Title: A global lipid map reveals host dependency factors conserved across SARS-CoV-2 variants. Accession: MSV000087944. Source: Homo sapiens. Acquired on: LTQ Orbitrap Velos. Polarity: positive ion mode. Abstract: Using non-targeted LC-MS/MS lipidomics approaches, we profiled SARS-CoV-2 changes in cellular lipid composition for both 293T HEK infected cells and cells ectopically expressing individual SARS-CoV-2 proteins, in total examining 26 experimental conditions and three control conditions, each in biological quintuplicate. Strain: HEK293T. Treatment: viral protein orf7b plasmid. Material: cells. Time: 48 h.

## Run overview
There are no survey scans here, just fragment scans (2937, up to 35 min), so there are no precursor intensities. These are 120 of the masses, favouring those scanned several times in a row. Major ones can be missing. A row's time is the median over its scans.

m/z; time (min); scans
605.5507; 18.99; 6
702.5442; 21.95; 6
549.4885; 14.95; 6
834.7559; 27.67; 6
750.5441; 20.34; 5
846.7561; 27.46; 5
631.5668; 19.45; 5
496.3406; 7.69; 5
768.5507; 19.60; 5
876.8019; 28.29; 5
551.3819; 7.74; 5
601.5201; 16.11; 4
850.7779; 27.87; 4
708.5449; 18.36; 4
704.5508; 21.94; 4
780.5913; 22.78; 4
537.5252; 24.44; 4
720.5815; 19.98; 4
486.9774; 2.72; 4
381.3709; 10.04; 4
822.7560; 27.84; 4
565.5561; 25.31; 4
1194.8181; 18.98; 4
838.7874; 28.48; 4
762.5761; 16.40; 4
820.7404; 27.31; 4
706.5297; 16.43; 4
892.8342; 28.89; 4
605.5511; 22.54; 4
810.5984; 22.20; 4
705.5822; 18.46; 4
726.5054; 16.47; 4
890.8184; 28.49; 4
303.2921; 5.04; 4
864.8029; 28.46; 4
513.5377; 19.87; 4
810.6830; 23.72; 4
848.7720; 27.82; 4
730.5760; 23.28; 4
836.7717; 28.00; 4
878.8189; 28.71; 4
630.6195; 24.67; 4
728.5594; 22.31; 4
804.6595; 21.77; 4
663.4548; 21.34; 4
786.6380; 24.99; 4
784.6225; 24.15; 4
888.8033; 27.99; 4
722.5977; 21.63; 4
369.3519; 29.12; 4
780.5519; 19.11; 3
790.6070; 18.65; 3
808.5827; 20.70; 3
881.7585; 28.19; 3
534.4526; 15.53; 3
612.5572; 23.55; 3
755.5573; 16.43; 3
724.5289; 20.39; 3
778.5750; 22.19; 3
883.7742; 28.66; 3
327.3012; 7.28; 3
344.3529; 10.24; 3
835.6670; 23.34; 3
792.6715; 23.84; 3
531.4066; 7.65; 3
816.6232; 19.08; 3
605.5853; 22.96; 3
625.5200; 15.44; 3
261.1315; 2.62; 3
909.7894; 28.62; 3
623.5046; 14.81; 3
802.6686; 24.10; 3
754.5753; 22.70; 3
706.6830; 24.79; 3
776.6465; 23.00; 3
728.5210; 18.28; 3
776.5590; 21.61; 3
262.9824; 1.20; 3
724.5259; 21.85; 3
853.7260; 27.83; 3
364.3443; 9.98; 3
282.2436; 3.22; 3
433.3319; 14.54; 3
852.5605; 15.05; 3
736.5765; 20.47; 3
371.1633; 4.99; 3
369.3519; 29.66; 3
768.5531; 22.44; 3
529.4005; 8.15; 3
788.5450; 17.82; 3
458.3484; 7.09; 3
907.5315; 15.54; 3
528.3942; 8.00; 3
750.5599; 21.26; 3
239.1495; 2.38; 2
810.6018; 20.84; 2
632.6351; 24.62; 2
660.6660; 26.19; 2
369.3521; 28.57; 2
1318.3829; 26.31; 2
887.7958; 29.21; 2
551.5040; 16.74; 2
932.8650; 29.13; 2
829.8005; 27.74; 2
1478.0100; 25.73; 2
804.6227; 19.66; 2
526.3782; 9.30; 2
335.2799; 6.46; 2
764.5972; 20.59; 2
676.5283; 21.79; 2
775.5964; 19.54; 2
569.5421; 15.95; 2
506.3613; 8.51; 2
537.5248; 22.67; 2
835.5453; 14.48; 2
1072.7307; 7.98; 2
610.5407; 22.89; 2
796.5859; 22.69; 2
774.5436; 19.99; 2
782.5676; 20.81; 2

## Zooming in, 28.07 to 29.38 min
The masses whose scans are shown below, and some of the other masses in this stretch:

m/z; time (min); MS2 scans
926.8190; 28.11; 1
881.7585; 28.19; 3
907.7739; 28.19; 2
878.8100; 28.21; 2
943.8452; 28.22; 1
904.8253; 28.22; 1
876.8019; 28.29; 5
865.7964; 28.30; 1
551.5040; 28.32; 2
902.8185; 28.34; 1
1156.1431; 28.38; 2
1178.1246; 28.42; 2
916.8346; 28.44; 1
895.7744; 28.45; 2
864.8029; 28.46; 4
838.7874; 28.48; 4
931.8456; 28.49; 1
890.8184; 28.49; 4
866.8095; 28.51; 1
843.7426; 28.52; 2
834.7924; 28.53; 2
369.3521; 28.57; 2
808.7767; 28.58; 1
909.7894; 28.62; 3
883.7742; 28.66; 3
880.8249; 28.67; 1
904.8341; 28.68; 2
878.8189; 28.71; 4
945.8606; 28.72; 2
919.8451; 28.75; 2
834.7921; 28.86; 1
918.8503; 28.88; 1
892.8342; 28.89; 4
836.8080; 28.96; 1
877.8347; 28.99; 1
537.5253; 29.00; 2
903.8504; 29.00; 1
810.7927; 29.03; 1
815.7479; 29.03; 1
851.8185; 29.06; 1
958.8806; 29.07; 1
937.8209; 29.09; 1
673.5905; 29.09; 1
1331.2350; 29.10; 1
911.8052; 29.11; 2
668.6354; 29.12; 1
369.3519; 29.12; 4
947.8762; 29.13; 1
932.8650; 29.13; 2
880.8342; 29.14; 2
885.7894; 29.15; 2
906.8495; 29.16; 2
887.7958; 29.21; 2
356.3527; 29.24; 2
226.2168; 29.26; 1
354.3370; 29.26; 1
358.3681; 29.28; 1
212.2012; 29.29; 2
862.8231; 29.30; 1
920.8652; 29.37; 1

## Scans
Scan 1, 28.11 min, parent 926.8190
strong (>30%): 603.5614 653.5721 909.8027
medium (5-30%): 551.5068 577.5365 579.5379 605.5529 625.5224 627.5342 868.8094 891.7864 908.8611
Lipid: TG 56:5 (C59H104O6, [M+NH4]+).
Peaks: 653.5721 C40H77O6+ | 627.5342 C41H71O4+ | 605.5529 C39H73O4+ | 579.5379 C40H69NO+• | 577.5365 C41H69O+ | 551.5068 C38H65NO+•

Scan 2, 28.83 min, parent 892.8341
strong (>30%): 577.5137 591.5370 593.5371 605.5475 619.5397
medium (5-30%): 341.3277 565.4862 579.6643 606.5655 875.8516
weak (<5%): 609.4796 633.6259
The ion is C56H110NO6+.

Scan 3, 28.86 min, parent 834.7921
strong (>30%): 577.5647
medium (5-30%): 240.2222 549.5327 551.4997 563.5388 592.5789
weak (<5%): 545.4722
Tentative composition C53H104NO5+.

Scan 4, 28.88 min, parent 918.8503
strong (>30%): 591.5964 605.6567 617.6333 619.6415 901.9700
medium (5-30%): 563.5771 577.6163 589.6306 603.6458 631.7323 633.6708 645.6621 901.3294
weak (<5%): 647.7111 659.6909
Tentative composition C58H112NO6+.

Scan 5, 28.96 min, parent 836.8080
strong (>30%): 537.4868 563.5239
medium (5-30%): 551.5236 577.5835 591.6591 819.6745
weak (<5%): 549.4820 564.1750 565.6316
Tentative composition C53H106NO5+.

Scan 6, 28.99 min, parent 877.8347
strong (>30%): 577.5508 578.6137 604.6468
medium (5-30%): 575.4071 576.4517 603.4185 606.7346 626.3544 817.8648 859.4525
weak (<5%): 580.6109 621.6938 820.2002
Tentative composition C55H109N2O5+. A better scan would help confirm this.

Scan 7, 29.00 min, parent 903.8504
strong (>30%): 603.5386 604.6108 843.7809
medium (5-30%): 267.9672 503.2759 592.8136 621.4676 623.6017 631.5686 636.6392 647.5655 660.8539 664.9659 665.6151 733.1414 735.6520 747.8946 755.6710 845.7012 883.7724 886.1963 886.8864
Tentative composition C57H111N2O5+.

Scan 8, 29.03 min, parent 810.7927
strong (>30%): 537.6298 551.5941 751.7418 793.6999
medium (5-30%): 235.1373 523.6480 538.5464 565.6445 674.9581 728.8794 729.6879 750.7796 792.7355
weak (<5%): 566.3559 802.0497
Tentative composition C51H104NO5+. A better scan would help confirm this.

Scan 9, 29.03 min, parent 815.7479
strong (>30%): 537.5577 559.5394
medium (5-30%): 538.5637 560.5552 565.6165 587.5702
Tentative composition C51H100NaO5+. This ion alone may not settle the call.

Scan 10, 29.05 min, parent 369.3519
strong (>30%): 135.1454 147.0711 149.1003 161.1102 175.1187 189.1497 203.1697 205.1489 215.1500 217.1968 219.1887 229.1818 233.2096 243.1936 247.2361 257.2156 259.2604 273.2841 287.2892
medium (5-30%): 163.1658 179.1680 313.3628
The ion is C27H45+. A better scan would help confirm this. Much of the strong signal is not assigned to this ion.

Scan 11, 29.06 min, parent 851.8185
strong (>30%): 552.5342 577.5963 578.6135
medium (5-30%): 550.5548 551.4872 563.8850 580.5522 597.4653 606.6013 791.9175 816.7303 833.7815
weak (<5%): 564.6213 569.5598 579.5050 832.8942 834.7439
Tentative composition C53H107N2O5+.
Peaks: 552.5342 C35H70NO3+

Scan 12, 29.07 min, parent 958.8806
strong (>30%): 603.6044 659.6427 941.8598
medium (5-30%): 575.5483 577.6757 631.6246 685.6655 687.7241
Tentative composition C61H116NO6+. A better scan would help confirm this.

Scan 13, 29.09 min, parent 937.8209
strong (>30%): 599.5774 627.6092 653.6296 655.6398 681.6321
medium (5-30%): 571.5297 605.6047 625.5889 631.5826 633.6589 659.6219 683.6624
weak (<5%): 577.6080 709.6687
Ion C59H110NaO6+, likely [M+Na]+ of C59H110O6; structure open. Class: Glycerolipids. A better scan would help confirm this.
Peaks: 655.6398 C45H83O2+ | 627.6092 C43H79O2+ | 625.5889 C41H78NaO2+ | 605.6047 C44H77+ | 599.5774 C41H75O2+ | 571.5297 C35H71O5+

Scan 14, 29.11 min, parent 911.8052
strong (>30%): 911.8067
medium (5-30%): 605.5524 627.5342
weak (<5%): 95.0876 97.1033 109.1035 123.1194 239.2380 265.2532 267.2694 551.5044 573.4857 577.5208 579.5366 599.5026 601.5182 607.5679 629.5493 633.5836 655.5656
Ion C57H108NaO6+, likely [M+Na]+ of C57H108O6; structure open. Class: Glycerolipids.
Peaks: 911.8067 C57H108NaO6+ precursor | 655.5656 C41H76NaO4+ | 633.5836 C41H77O4+ | 629.5493 C39H74NaO4+ | 627.5342 C39H72NaO4+ | 607.5679 C39H75O4+ | 605.5524 C39H73O4+ | 599.5026 C37H68NaO4+ | 579.5366 C37H71O4+ | 577.5208 C37H69O4+ | 573.4857 C35H66NaO4+ | 551.5044 C35H67O4+ | 267.2694 C18H35O+ | 265.2532 C18H33O+ | 239.2380 C16H31O+

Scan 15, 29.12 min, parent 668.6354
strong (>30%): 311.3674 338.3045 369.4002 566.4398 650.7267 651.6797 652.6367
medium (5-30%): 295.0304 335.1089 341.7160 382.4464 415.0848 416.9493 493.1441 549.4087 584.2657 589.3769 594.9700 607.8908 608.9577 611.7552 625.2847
Tentative composition C45H82NO2+.

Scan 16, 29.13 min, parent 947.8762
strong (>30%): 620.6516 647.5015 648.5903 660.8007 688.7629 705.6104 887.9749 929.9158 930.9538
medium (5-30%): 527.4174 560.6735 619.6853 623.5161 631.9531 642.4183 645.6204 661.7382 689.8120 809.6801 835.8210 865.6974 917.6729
Tentative composition C59H115N2O6+. This ion alone may not settle the call.

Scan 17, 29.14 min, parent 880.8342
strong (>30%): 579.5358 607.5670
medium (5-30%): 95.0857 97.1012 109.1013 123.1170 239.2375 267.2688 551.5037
Level 3: TG 52:0 | C55H106O6 | [M+NH4]+.
Peaks: 607.5670 C39H75O4+ | 579.5358 C37H71O4+ | 551.5037 C35H67O4+ | 267.2688 C18H35O+ | 239.2375 C16H31O+ | 123.1170 C9H15+ | 109.1013 C8H13+ | 97.1012 C7H13+ | 95.0857 C7H11+

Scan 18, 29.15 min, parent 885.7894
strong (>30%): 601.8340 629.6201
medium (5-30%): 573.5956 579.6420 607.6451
Elutes with scan 17, and together they fit one molecule, C55H106O6, as [M+NH4]+ there and [M+Na]+ here. So this ion is probably C55H106NaO6+.

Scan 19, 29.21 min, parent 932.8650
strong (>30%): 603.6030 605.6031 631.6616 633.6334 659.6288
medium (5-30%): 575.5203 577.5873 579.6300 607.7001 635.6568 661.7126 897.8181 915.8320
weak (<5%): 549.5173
Appears at about the same time as scan 13, and together they fit one molecule, C59H110O6, as [M+Na]+ there and [M+NH4]+ here. That would make the ion C59H114NO6+.

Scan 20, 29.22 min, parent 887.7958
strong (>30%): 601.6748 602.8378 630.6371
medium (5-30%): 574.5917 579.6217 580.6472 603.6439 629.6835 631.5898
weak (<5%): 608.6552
Tentative composition C55H106NaO6+. What was isolated is the M+2 isotope of that ion.

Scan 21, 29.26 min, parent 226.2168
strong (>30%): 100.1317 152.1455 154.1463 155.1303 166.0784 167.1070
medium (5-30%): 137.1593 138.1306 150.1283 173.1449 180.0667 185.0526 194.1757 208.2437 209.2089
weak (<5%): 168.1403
Tentative composition C14H28NO+. Much of the strong signal is not assigned to this ion.

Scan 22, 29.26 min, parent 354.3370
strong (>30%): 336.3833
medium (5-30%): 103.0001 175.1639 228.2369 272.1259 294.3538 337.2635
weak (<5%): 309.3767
Tentative composition C22H44NO2+. A better scan would help confirm this. Much of the strong signal is not assigned to this ion.

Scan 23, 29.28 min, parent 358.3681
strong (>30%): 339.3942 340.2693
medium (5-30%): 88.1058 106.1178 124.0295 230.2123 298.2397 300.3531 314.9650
Tentative composition C22H48NO2+. A better scan would help confirm this.

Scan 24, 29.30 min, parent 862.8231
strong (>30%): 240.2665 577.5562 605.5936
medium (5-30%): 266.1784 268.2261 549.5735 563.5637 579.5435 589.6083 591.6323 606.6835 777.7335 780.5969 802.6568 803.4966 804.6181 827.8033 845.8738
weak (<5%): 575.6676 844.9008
Tentative composition C55H108NO5+.

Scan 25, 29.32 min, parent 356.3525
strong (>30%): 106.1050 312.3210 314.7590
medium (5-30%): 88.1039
The ion is C22H46NO2+.

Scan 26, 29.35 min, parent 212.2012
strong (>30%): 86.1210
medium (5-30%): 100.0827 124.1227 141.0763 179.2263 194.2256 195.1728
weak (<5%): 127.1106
Tentative composition C13H26NO+. Much of the strong signal is not assigned to this ion.

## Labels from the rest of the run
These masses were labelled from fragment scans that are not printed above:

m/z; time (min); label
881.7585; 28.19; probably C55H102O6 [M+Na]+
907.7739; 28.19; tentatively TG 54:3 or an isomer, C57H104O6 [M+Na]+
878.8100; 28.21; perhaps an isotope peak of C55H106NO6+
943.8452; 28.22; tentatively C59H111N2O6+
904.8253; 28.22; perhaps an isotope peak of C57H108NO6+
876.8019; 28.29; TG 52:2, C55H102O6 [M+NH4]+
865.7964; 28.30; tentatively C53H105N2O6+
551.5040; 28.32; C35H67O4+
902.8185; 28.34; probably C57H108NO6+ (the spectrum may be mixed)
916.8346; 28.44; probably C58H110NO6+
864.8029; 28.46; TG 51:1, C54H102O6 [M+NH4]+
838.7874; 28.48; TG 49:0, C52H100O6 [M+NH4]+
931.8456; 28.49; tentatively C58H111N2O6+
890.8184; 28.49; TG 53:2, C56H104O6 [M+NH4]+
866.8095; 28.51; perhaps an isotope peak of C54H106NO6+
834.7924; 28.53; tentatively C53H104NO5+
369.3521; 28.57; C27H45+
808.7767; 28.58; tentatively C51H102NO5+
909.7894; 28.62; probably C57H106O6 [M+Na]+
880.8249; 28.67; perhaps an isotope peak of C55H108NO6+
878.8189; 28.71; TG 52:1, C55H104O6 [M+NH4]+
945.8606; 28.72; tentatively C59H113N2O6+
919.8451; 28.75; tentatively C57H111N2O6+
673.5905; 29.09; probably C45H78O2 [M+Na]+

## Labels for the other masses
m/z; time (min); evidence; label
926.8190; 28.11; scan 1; TG 56:5, C59H104O6 [M+NH4]+
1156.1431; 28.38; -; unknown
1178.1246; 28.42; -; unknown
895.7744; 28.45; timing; probably [M+Na]+ of the molecule that gives 890.8184 (TG 53:2)
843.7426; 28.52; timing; probably [M+Na]+ of the molecule that gives 838.7874 (TG 49:0)
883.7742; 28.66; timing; probably [M+Na]+ of the molecule that gives 878.8189 (TG 52:1)
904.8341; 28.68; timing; probably [M+NH4]+ of the molecule that gives 909.7894 (C57H106O6)
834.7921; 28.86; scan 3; tentatively C53H104NO5+
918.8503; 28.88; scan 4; tentatively C58H112NO6+
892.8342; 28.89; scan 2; probably C56H110NO6+
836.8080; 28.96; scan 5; tentatively C53H106NO5+
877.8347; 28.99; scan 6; tentatively C55H109N2O5+
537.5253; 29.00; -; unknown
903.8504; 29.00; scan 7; tentatively C57H111N2O5+
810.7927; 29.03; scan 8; tentatively C51H104NO5+
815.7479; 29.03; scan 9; tentatively C51H100NaO5+
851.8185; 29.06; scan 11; tentatively C53H107N2O5+
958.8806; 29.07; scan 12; tentatively C61H116NO6+
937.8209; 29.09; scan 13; probably C59H110O6 [M+Na]+
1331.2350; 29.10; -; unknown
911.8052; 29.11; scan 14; probably C57H108O6 [M+Na]+
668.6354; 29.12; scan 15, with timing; probably [M+NH4]+ of the molecule that gives 673.5905 (C45H78O2)
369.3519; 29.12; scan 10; probably C27H45+ (the spectrum may be mixed)
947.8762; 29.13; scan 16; tentatively C59H115N2O6+
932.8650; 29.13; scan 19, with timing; probably [M+NH4]+ of the molecule that gives 937.8209 (C59H110O6)
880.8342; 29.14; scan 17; TG 52:0, C55H106O6 [M+NH4]+
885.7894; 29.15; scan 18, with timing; probably [M+Na]+ of the molecule that gives 880.8342 (TG 52:0)
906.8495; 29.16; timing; probably [M+NH4]+ of the molecule that gives 911.8052 (C57H108O6)
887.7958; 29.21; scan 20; perhaps an isotope peak of C55H106NaO6+
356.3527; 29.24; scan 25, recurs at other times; probably C22H46NO2+ (perhaps background, or a peak's tail)
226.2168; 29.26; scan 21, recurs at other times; tentatively C14H28NO+ (the spectrum may be mixed) (perhaps background, or a peak's tail)
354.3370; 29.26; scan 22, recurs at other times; tentatively C22H44NO2+ (the spectrum may be mixed) (perhaps background, or a peak's tail)
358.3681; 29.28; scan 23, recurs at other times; tentatively C22H48NO2+ (perhaps background, or a peak's tail)
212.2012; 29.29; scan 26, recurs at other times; tentatively C13H26NO+ (the spectrum may be mixed) (perhaps background, or a peak's tail)
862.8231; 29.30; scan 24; tentatively C55H108NO5+
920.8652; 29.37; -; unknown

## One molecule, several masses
- At 28.48 min, 2 masses probably come from one molecule, TG 49:0 (C52H100O6): 838.7874 [M+NH4]+ and 843.7426 [M+Na]+.
- At 28.49 min, 2 masses probably come from one molecule, TG 53:2 (C56H104O6): 890.8184 [M+NH4]+ and 895.7744 [M+Na]+.
- At 28.62 min, 2 masses probably come from one molecule, C57H106O6: 909.7894 [M+Na]+ and 904.8341 [M+NH4]+.
- At 28.71 min, 2 masses probably come from one molecule, TG 52:1 (C55H104O6): 878.8189 [M+NH4]+ and 883.7742 [M+Na]+.
- At 29.09 min, 2 masses probably come from one molecule, C59H110O6: 937.8209 [M+Na]+ and 932.8650 [M+NH4]+.
- At 29.09 min, 2 masses probably come from one molecule, C45H78O2: 673.5905 [M+Na]+ and 668.6354 [M+NH4]+.
- At 29.11 min, 2 masses probably come from one molecule, C57H108O6: 911.8052 [M+Na]+ and 906.8495 [M+NH4]+.
- At 29.14 min, 2 masses probably come from one molecule, TG 52:0 (C55H106O6): 880.8342 [M+NH4]+ and 885.7894 [M+Na]+.